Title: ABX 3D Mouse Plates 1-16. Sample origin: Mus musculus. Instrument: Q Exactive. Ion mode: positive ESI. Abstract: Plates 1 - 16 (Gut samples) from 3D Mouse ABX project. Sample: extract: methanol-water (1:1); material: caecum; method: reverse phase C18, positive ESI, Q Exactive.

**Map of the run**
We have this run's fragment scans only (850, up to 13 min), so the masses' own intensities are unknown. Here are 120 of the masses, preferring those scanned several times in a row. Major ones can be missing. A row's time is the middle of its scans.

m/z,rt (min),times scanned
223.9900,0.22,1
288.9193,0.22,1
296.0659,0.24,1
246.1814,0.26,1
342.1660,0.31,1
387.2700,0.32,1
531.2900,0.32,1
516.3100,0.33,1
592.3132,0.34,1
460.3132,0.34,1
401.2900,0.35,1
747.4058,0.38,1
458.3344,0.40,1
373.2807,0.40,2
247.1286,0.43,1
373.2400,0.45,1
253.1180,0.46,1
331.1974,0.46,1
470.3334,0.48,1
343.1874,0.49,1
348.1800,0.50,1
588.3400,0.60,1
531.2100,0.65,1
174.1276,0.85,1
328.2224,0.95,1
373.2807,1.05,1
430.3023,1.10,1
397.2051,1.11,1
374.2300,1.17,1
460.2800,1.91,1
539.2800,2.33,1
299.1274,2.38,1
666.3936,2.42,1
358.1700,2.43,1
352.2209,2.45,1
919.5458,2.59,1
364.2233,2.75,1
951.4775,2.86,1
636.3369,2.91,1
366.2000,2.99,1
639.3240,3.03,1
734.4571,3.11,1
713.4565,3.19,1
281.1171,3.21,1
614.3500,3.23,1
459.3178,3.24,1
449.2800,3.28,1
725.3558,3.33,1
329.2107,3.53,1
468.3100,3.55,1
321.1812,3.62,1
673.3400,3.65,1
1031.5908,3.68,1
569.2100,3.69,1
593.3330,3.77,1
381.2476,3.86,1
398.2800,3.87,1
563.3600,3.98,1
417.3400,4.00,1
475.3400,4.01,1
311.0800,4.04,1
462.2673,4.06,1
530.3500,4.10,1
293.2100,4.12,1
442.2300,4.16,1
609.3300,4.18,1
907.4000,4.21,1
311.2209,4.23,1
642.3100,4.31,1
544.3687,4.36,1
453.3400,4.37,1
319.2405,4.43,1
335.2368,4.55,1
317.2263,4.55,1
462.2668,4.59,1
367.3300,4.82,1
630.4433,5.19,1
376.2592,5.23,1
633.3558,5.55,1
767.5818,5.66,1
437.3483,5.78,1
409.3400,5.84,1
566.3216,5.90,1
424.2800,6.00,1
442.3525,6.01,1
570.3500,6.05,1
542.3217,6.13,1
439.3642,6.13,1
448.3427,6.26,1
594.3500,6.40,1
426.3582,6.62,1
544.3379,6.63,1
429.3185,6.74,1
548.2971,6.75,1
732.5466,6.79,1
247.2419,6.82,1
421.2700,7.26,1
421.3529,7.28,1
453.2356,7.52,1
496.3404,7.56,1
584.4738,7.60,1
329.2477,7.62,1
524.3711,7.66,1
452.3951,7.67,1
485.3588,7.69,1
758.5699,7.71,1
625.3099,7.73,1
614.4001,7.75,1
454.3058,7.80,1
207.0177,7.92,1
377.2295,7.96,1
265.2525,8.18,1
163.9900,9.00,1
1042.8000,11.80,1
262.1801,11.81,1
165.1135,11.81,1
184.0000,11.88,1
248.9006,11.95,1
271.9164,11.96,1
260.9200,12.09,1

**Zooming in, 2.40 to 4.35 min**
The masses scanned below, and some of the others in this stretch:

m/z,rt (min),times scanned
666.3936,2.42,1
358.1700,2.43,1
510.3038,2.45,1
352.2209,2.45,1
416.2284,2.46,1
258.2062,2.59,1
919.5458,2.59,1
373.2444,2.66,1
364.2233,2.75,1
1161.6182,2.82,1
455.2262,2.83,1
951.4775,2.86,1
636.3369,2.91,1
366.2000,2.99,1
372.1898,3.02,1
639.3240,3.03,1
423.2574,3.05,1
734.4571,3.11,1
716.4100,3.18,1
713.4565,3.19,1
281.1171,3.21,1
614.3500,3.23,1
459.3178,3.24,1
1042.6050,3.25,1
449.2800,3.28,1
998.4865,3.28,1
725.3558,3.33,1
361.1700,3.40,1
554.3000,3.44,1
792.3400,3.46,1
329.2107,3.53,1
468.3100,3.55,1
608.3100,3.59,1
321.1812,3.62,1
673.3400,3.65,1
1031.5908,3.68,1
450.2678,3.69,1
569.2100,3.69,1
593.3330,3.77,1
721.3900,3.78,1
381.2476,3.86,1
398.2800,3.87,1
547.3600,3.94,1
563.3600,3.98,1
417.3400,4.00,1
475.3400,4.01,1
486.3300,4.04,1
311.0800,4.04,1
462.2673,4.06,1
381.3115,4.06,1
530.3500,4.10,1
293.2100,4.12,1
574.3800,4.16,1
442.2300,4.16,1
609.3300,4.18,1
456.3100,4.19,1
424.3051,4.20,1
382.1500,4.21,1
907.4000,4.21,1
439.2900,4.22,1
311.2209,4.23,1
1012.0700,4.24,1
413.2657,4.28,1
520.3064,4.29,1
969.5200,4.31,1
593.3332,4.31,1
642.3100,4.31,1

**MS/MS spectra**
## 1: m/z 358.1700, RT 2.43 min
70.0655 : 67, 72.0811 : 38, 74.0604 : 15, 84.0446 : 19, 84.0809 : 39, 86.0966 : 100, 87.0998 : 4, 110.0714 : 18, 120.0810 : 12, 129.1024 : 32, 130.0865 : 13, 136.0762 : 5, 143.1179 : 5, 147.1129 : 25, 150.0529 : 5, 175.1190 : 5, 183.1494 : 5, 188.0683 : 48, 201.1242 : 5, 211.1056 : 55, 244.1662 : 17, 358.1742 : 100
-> Low-mass fragments fit 147.1129 C6H15N2O2+, 130.0865 C6H12NO2+, 129.1024 C6H13N2O+, 120.0810 C8H10N+, 110.0714 C5H8N3+, 86.0966 C5H12N+, 84.0809 C5H10N+, 84.0446 C4H6NO+, 74.0604 C3H8NO+, 72.0811 C4H10N+, 70.0655 C4H8N+. Possible markers: 110.0714 (histidine immonium), 86.0966 (leucine or isoleucine immonium), 84.0809 (lysine or pipecolate immonium).

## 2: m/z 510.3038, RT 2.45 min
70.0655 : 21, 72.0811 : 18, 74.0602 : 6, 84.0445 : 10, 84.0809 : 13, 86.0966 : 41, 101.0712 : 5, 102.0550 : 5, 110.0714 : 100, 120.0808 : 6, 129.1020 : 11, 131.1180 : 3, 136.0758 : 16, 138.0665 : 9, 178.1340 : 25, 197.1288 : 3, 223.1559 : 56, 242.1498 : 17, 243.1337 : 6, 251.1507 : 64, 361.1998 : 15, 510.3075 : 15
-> C23H40N7O6+; most likely C23H39N7O6 as [M+H]+. No structure assigned.
Peak formulas, by exact mass: 70.0655 C4H8N+; 72.0811 C4H10N+; 74.0602 C3H8NO+; 84.0445 C4H6NO+; 84.0809 C5H10N+; 86.0966 C5H12N+; 101.0712 C4H9N2O+; 102.0550 C4H8NO2+; 110.0714 C5H8N3+; 120.0808 C8H10N+; 129.1020 C6H13N2O+; 136.0758 C8H10NO+; 138.0665 C6H8N3O+; 178.1340 C10H16N3+; 223.1559 C11H19N4O+; 242.1498 C11H20N3O3+; 243.1337 C11H19N2O4+; 251.1507 C12H19N4O2+; 510.3075 C23H40N7O6+ precursor

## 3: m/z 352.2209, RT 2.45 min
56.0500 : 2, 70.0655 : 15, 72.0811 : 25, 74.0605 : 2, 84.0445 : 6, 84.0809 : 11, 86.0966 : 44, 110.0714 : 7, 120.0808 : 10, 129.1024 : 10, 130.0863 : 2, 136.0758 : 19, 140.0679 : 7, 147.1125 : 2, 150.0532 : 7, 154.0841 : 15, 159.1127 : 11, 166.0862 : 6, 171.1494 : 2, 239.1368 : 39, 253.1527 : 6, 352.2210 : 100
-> C16H31N3NaO4+; most likely C16H31N3O4 as [M+Na]+. No structure assigned.
Candidates for C16H31N3O4 [M+Na]+, with the chance of each: Val-Val-Ile, CCC(C)C(NC(=O)C(NC(=O)C(N)C(C)C)C(C)C)C(=O)O 10%; Val-Val-Leu, CC(C)CC(NC(=O)C(NC(=O)C(N)C(C)C)C(C)C)C(=O)O 3%; not listed 87%
Peak formulas, by exact mass: 70.0655 C4H8N+; 72.0811 C4H10N+; 84.0445 C4H6NO+; 84.0809 C5H10N+; 86.0966 C5H12N+; 110.0714 C5H8N3+; 120.0808 C8H10N+; 129.1024 C6H13N2O+; 130.0863 C6H12NO2+; 136.0758 C8H10NO+; 140.0679 C5H11NNaO2+; 147.1125 C6H15N2O2+; 150.0532 C6H9NNaO2+; 154.0841 C6H13NNaO2+; 159.1127 C7H15N2O2+; 166.0862 C9H12NO2+; 239.1368 C10H20N2NaO3+; 253.1527 C11H22N2NaO3+ (loss of C5H9NO); 352.2210 C16H31N3NaO4+ precursor

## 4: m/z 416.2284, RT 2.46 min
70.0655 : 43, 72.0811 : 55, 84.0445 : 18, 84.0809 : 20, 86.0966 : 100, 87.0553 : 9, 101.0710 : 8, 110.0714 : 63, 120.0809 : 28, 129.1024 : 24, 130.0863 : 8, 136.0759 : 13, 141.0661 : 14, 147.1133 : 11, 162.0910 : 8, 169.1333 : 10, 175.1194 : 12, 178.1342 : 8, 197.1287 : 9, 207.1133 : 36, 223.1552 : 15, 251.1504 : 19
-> Ion formula probably C21H30N5O4+.
Peak formulas, by exact mass: 70.0655 C4H8N+; 72.0811 C4H10N+; 84.0445 C4H6NO+; 84.0809 C5H10N+; 86.0966 C5H12N+; 87.0553 C3H7N2O+; 101.0710 C4H9N2O+; 110.0714 C5H8N3+; 120.0809 C8H10N+; 129.1024 C6H13N2O+; 130.0863 C6H12NO2+; 136.0759 C8H10NO+; 141.0661 C6H9N2O2+; 147.1133 C6H15N2O2+; 162.0910 C10H12NO+; 169.1333 C9H17N2O+; 175.1194 C6H15N4O2+; 178.1342 C10H16N3+; 197.1287 C10H17N2O2+; 207.1133 C11H15N2O2+; 223.1552 C11H19N4O+; 251.1504 C12H19N4O2+

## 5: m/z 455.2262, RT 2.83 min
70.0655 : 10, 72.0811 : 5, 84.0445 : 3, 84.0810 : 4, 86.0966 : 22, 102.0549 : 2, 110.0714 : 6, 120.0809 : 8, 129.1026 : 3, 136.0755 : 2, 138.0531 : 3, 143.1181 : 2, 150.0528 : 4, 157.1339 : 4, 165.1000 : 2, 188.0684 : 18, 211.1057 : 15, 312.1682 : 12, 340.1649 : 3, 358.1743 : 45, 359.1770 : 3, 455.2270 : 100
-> C22H32N4NaO5+; most likely C22H32N4O5 as [M+Na]+. No structure assigned.
Peak formulas, by exact mass: 70.0655 C4H8N+; 72.0811 C4H10N+; 84.0445 C4H6NO+; 84.0810 C5H10N+; 86.0966 C5H12N+; 110.0714 C5H8N3+; 120.0809 C8H10N+; 129.1026 C6H13N2O+; 136.0755 C8H10NO+; 138.0531 C5H9NNaO2+; 143.1181 C7H15N2O+; 150.0528 C6H9NNaO2+; 157.1339 C8H17N2O+; 165.1000 C7H14N2NaO+; 188.0684 C9H11NNaO2+; 211.1057 C8H16N2NaO3+; 312.1682 C16H23N3NaO2+; 358.1743 C17H25N3NaO4+ (loss of C5H7NO); 455.2270 C22H32N4NaO5+ precursor

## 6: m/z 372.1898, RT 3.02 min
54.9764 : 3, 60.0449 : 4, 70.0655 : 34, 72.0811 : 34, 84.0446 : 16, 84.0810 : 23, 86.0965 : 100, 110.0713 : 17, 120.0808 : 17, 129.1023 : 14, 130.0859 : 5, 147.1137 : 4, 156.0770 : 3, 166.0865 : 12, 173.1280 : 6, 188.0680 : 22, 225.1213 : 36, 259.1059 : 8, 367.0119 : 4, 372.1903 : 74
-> C18H27N3NaO4+; most likely C18H27N3O4 as [M+Na]+. No structure assigned.
Peak formulas, by exact mass: 60.0449 C2H6NO+; 70.0655 C4H8N+; 72.0811 C4H10N+; 84.0446 C4H6NO+; 84.0810 C5H10N+; 86.0965 C5H12N+; 110.0713 C5H8N3+; 120.0808 C8H10N+; 129.1023 C6H13N2O+; 130.0859 C6H12NO2+; 166.0865 C9H12NO2+; 173.1280 C8H17N2O2+; 188.0680 C9H11NNaO2+; 225.1213 C9H18N2NaO3+; 259.1059 C12H16N2NaO3+; 372.1903 C18H27N3NaO4+ precursor

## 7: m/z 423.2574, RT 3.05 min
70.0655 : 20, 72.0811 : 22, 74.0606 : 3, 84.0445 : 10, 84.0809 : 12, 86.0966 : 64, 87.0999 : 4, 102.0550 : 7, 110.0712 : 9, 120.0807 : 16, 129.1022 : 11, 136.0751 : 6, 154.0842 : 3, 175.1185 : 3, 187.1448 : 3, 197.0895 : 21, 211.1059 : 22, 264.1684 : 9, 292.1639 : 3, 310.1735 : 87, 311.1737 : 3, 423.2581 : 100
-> C19H36N4NaO5+; most likely C19H36N4O5 as [M+Na]+. No structure assigned. Likely class: Polypeptides.
Peak formulas, by exact mass: 70.0655 C4H8N+; 72.0811 C4H10N+; 84.0445 C4H6NO+; 84.0809 C5H10N+; 86.0966 C5H12N+; 102.0550 C4H8NO2+; 110.0712 C5H8N3+; 120.0807 C8H10N+; 129.1022 C6H13N2O+; 136.0751 C8H10NO+; 197.0895 C7H14N2NaO3+; 211.1059 C8H16N2NaO3+; 264.1684 C12H23N3NaO2+; 310.1735 C13H25N3NaO4+; 423.2581 C19H36N4NaO5+ precursor

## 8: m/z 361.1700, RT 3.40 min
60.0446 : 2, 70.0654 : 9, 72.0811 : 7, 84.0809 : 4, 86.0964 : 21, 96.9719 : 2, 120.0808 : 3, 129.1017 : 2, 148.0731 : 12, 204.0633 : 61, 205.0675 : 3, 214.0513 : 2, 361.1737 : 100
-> Low-mass fragments fit 120.0808 C8H10N+, 86.0964 C5H12N+, 84.0809 C5H10N+, 72.0811 C4H10N+, 70.0654 C4H8N+. Possible markers: 86.0964 (leucine or isoleucine immonium).

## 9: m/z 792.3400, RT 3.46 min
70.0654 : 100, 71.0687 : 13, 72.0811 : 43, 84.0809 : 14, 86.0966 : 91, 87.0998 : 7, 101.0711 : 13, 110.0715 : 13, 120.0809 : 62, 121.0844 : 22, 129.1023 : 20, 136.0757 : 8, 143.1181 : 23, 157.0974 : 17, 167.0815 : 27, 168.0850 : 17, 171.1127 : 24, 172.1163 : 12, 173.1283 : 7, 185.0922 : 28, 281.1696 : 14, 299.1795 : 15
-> Low-mass fragments fit 167.0815 C8H11N2O2+, 157.0974 C7H13N2O2+, 143.1181 C7H15N2O+, 136.0757 C8H10NO+, 129.1023 C6H13N2O+, 120.0809 C8H10N+, 110.0715 C5H8N3+, 101.0711 C4H9N2O+, 86.0966 C5H12N+, 84.0809 C5H10N+, 72.0811 C4H10N+, 70.0654 C4H8N+. Possible markers: 120.0809 (phenylalanine immonium), 86.0966 (leucine or isoleucine immonium), 70.0654 (proline immonium).

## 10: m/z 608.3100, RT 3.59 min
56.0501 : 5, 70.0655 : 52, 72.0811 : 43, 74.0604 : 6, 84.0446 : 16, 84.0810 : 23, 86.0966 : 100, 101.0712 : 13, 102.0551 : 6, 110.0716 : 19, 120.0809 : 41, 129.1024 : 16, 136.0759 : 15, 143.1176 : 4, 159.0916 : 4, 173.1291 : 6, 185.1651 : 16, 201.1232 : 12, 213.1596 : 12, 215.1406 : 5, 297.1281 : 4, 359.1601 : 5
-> Low-mass fragments fit 136.0759 C8H10NO+, 129.1024 C6H13N2O+, 120.0809 C8H10N+, 110.0716 C5H8N3+, 102.0551 C4H8NO2+, 101.0712 C4H9N2O+, 86.0966 C5H12N+, 84.0810 C5H10N+, 84.0446 C4H6NO+, 74.0604 C3H8NO+, 72.0811 C4H10N+, 70.0655 C4H8N+. Possible markers: 136.0759 (tyrosine immonium), 120.0809 (phenylalanine immonium), 110.0716 (histidine immonium).

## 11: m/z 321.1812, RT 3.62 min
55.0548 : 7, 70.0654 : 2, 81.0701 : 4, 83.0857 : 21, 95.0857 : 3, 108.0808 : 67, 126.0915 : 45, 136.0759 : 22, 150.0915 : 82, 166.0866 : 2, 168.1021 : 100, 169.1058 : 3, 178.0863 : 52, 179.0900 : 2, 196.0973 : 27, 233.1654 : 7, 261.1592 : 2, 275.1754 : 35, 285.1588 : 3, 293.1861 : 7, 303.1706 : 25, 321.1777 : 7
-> C17H25N2O4+; most likely C17H24N2O4 as [M+H]+. No structure assigned.
Peak formulas, by exact mass: 55.0548 C4H7+; 83.0857 C6H11+; 108.0808 C7H10N+; 126.0915 C7H12NO+; 136.0759 C8H10NO+; 150.0915 C9H12NO+; 168.1021 C9H14NO2+; 178.0863 C10H12NO2+; 196.0973 C10H14NO3+; 233.1654 C14H21N2O+ (loss of C3H4O3); 275.1754 C16H23N2O2+ (loss of CH2O2); 293.1861 C16H25N2O3+ (loss of CO); 303.1706 C17H23N2O3+ (loss of H2O); 321.1777 C17H25N2O4+ precursor

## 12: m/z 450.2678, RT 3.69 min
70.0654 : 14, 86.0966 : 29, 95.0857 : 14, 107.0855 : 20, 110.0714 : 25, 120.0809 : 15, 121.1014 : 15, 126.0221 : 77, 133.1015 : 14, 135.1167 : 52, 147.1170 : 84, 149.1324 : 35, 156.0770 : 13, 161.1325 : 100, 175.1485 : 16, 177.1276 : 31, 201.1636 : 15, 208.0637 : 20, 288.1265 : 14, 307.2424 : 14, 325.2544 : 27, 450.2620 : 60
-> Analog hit: Tauro-Obeticholic acid | CCC1C(O)C2C3CCC(C(C)CCC(=O)NCCS(=O)(=O)O)C3(C)CCC2C2(C)CCC(O)CC12 | [M+H-2H2O]+ | delta -42.0470 | -C3H6. (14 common, 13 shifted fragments) That gives C25H40NO4S+. The scaffold is a hypothesis.
Peak formulas, by exact mass: 95.0857 C7H11+; 107.0855 C8H11+; 121.1014 C9H13+; 126.0221 C2H8NO3S+; 133.1015 C10H13+; 135.1167 C10H15+; 147.1170 C11H15+; 149.1324 C11H17+; 161.1325 C12H17+; 175.1485 C13H19+; 177.1276 C12H17O+; 201.1636 C15H21+; 208.0637 C7H14NO4S+; 288.1265 C13H22NO4S+; 307.2424 C23H31+; 325.2544 C23H33O+

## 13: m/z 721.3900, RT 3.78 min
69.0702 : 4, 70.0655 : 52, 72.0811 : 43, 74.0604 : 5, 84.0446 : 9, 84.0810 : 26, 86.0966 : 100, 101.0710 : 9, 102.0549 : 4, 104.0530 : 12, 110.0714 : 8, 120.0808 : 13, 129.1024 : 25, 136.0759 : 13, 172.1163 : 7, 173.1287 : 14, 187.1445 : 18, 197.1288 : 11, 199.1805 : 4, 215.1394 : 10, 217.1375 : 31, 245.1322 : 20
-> Low-mass fragments fit 173.1287 C8H17N2O2+, 136.0759 C8H10NO+, 129.1024 C6H13N2O+, 120.0808 C8H10N+, 110.0714 C5H8N3+, 101.0710 C4H9N2O+, 86.0966 C5H12N+, 84.0810 C5H10N+, 84.0446 C4H6NO+, 72.0811 C4H10N+, 70.0655 C4H8N+. Possible markers: 86.0966 (leucine or isoleucine immonium), 84.0810 (lysine or pipecolate immonium), 70.0655 (proline immonium).

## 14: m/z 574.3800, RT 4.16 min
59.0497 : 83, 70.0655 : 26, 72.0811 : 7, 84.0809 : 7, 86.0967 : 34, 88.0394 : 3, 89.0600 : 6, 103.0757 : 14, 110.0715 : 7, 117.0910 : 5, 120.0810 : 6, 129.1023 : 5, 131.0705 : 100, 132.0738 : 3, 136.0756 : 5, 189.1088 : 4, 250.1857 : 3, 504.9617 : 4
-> The ion is C26H56NO12+.
Peak formulas, by exact mass: 59.0497 C3H7O+; 89.0600 C4H9O2+; 103.0757 C5H11O2+; 117.0910 C6H13O2+; 131.0705 C6H11O3+

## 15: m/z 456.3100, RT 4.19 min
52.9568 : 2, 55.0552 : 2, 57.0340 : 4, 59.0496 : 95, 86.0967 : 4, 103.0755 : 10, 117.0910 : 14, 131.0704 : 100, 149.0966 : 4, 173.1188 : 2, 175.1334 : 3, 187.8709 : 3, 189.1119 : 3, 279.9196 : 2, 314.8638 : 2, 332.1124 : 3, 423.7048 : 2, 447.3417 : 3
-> Ion formula probably C28H42NO4+. This scan alone may not settle the call.
Peak formulas, by exact mass: 57.0340 C3H5O+; 59.0496 C3H7O+; 86.0967 C5H12N+; 103.0755 C5H11O2+; 117.0910 C6H13O2+; 131.0704 C6H11O3+

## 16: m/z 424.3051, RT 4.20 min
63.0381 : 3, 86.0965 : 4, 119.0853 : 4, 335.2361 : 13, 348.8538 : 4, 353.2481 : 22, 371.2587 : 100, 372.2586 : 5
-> [M+NH4]+ of C24H38O5; probably 3-Dehydrocholic acid, CC(CCC(=O)O)C1CCC2C3C(O)CC4CC(=O)CCC4(C)C3CC(O)C12C or a near isomer. Likely class: Steroids and steroid derivatives.
Candidates for C24H38O5 [M+NH4]+, with the chance of each: 3-Dehydrocholic acid, CC(CCC(=O)O)C1CCC2C3C(O)CC4CC(=O)CCC4(C)C3CC(O)C12C 40%; not listed 60%
Peak formulas, by exact mass: 335.2361 C24H31O+; 353.2481 C24H33O2+; 371.2587 C24H35O3+ (loss of 2 H2O + NH3)

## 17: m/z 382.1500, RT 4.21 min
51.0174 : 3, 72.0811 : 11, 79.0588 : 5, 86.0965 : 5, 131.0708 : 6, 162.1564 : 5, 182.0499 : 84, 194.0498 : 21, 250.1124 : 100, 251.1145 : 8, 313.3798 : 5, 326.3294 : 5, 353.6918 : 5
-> Low-mass fragments fit 131.0708 C6H11O3+, 86.0965 C5H12N+, 72.0811 C4H10N+.

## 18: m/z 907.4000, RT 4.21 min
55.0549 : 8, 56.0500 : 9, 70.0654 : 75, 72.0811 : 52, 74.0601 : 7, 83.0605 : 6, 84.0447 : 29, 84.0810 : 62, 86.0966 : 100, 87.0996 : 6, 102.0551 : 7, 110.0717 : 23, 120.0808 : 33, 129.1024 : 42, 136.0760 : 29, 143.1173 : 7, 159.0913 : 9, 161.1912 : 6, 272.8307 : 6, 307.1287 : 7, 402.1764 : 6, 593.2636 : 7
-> Low-mass fragments fit 159.0913 C10H11N2+, 136.0760 C8H10NO+, 129.1024 C6H13N2O+, 120.0808 C8H10N+, 102.0551 C4H8NO2+, 86.0966 C5H12N+, 84.0810 C5H10N+, 84.0447 C4H6NO+, 83.0605 C4H7N2+, 74.0601 C3H8NO+, 72.0811 C4H10N+, 70.0654 C4H8N+, 56.0500 C3H6N+, 55.0549 C4H7+. Possible markers: 136.0760 (tyrosine immonium), 120.0808 (phenylalanine immonium), 86.0966 (leucine or isoleucine immonium).

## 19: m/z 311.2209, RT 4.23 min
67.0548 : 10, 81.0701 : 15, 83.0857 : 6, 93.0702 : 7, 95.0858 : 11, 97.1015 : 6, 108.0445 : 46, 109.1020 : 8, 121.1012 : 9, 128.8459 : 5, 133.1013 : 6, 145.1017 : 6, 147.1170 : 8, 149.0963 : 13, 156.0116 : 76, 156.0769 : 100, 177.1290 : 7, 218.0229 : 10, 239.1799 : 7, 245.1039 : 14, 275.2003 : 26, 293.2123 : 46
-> The ion is C18H31O4+.

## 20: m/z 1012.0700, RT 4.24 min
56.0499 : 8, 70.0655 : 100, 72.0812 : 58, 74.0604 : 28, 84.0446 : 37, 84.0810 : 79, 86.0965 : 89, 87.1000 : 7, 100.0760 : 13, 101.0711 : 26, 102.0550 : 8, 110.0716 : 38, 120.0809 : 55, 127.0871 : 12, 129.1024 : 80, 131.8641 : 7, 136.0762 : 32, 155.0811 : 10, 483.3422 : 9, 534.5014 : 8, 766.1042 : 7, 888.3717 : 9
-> Low-mass fragments fit 136.0762 C8H10NO+, 129.1024 C6H13N2O+, 127.0871 C6H11N2O+, 120.0809 C8H10N+, 110.0716 C5H8N3+, 102.0550 C4H8NO2+, 101.0711 C4H9N2O+, 100.0760 C5H10NO+, 86.0965 C5H12N+, 84.0810 C5H10N+, 84.0446 C4H6NO+, 74.0604 C3H8NO+, 72.0812 C4H10N+, 70.0655 C4H8N+, 56.0499 C3H6N+. Possible markers: 136.0762 (tyrosine immonium), 120.0809 (phenylalanine immonium), 110.0716 (histidine immonium).

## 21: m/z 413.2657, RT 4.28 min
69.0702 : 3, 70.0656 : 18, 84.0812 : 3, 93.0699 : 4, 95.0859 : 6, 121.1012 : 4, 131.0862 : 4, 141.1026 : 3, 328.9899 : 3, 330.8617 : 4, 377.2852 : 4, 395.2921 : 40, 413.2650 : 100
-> Low-mass fragments fit 141.1026 C7H13N2O+, 131.0862 C10H11+, 121.1012 C9H13+, 95.0859 C7H11+, 93.0699 C7H9+, 84.0812 C5H10N+, 70.0656 C4H8N+, 69.0702 C5H9+. Possible markers: 70.0656 (proline immonium).

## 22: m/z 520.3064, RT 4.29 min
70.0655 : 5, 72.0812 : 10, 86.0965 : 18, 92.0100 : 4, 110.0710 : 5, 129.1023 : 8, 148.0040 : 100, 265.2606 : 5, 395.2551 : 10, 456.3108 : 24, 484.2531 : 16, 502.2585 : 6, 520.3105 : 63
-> Low-mass fragments fit 129.1023 C6H13N2O+, 110.0710 C5H8N3+, 86.0965 C5H12N+, 72.0812 C4H10N+. Possible markers: 86.0965 (leucine or isoleucine immonium).

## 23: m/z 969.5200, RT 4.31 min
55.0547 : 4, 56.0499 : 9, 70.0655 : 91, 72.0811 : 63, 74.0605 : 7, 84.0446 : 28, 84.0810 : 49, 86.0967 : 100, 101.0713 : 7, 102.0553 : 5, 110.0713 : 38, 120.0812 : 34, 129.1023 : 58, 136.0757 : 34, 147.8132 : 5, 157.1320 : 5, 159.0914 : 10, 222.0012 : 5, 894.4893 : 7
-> Low-mass fragments fit 159.0914 C10H11N2+, 136.0757 C8H10NO+, 129.1023 C6H13N2O+, 120.0812 C8H10N+, 110.0713 C5H8N3+, 102.0553 C4H8NO2+, 101.0713 C4H9N2O+, 86.0967 C5H12N+, 84.0810 C5H10N+, 84.0446 C4H6NO+, 74.0605 C3H8NO+, 72.0811 C4H10N+, 70.0655 C4H8N+, 56.0499 C3H6N+. Possible markers: 136.0757 (tyrosine immonium), 120.0812 (phenylalanine immonium), 110.0713 (histidine immonium).

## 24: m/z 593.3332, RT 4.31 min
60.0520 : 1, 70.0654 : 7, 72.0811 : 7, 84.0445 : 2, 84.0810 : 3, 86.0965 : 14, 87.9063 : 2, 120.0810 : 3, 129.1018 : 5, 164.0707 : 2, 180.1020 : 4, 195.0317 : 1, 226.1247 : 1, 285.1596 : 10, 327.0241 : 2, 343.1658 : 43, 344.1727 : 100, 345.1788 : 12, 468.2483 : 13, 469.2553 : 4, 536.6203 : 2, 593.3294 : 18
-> C33H45N4O6+; most likely C33H44N4O6 as [M+H]+. No structure assigned. Likely class: Tetrapyrroles and derivatives.
Candidates for C33H44N4O6 [M+H]+, with the chance of each: CCC1=C(C)C(Cc2[nH]c(C=C3N=C(CC4NC(=O)C(C)C4CC)C(C)=C3CCC(=O)O)c(CCC(=O)O)c2C)NC1=O (in silico) 16%; not listed 84%
Peak formulas, by exact mass: 70.0654 C4H8N+; 72.0811 C4H10N+; 86.0965 C5H12N+; 129.1018 C6H13N2O+; 285.1596 C17H21N2O2+; 343.1658 C19H23N2O4+; 344.1727 C19H24N2O4+•; 468.2483 C26H34N3O5+; 593.3294 C33H45N4O6+ precursor

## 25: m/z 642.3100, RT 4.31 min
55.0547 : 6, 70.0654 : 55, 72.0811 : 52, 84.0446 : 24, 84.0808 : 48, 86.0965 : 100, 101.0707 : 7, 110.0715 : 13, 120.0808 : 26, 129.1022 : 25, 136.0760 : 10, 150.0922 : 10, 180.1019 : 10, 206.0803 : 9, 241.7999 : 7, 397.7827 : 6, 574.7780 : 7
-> Low-mass fragments fit 150.0922 C9H12NO+, 136.0760 C8H10NO+, 129.1022 C6H13N2O+, 120.0808 C8H10N+, 110.0715 C5H8N3+, 101.0707 C4H9N2O+, 86.0965 C5H12N+, 84.0808 C5H10N+, 84.0446 C4H6NO+, 72.0811 C4H10N+, 70.0654 C4H8N+, 55.0547 C4H7+. Possible markers: 120.0808 (phenylalanine immonium), 86.0965 (leucine or isoleucine immonium), 84.0808 (lysine or pipecolate immonium).

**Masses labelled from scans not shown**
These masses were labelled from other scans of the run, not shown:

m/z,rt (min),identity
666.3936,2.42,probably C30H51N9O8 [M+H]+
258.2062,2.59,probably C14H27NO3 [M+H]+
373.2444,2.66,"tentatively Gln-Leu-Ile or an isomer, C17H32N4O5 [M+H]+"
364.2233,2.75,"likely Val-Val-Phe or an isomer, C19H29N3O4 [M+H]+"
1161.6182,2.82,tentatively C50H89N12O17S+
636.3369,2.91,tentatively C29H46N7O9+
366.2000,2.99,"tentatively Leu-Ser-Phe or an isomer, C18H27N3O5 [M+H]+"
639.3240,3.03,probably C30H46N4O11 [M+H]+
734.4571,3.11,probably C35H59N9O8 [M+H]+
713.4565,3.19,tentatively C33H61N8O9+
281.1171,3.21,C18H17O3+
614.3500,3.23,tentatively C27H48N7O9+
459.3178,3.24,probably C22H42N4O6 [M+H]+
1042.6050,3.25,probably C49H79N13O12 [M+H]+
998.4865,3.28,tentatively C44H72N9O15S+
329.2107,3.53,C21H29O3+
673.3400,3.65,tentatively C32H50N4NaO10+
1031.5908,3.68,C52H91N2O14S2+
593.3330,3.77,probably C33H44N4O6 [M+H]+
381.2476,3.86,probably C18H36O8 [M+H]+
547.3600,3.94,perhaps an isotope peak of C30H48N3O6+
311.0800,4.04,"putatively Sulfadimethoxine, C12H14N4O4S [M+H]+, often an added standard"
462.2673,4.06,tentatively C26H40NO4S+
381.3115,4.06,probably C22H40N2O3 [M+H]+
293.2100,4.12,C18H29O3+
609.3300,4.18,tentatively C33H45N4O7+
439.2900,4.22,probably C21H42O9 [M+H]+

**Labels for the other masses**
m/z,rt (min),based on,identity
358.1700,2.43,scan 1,not assigned
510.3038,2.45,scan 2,probably C23H39N7O6 [M+H]+
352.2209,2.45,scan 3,probably C16H31N3O4 [M+Na]+
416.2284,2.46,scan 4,tentatively C21H30N5O4+
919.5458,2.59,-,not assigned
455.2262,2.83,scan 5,probably C22H32N4O5 [M+Na]+
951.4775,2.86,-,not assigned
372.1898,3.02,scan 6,probably C18H27N3O4 [M+Na]+
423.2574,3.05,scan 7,probably C19H36N4O5 [M+Na]+
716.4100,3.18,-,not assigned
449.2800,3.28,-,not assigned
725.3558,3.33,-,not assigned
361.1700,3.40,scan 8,not assigned
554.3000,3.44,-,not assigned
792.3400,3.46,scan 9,not assigned
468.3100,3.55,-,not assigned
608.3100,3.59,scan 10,not assigned
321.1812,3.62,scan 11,probably C17H24N2O4 [M+H]+
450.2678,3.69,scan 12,C25H40NO4S+
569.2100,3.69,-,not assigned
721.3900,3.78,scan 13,not assigned
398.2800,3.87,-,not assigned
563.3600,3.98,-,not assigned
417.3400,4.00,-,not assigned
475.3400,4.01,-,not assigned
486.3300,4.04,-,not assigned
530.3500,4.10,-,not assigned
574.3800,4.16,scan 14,C26H56NO12+
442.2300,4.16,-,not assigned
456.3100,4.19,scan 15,tentatively C28H42NO4+
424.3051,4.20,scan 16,"likely 3-Dehydrocholic acid or an isomer, C24H38O5 [M+NH4]+"
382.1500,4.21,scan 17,not assigned
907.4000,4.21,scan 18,not assigned
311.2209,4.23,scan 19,probably C18H31O4+
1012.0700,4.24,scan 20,not assigned
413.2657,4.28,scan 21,not assigned
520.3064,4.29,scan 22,not assigned
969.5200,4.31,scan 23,not assigned
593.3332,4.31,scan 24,probably C33H44N4O6 [M+H]+
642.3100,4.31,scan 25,not assigned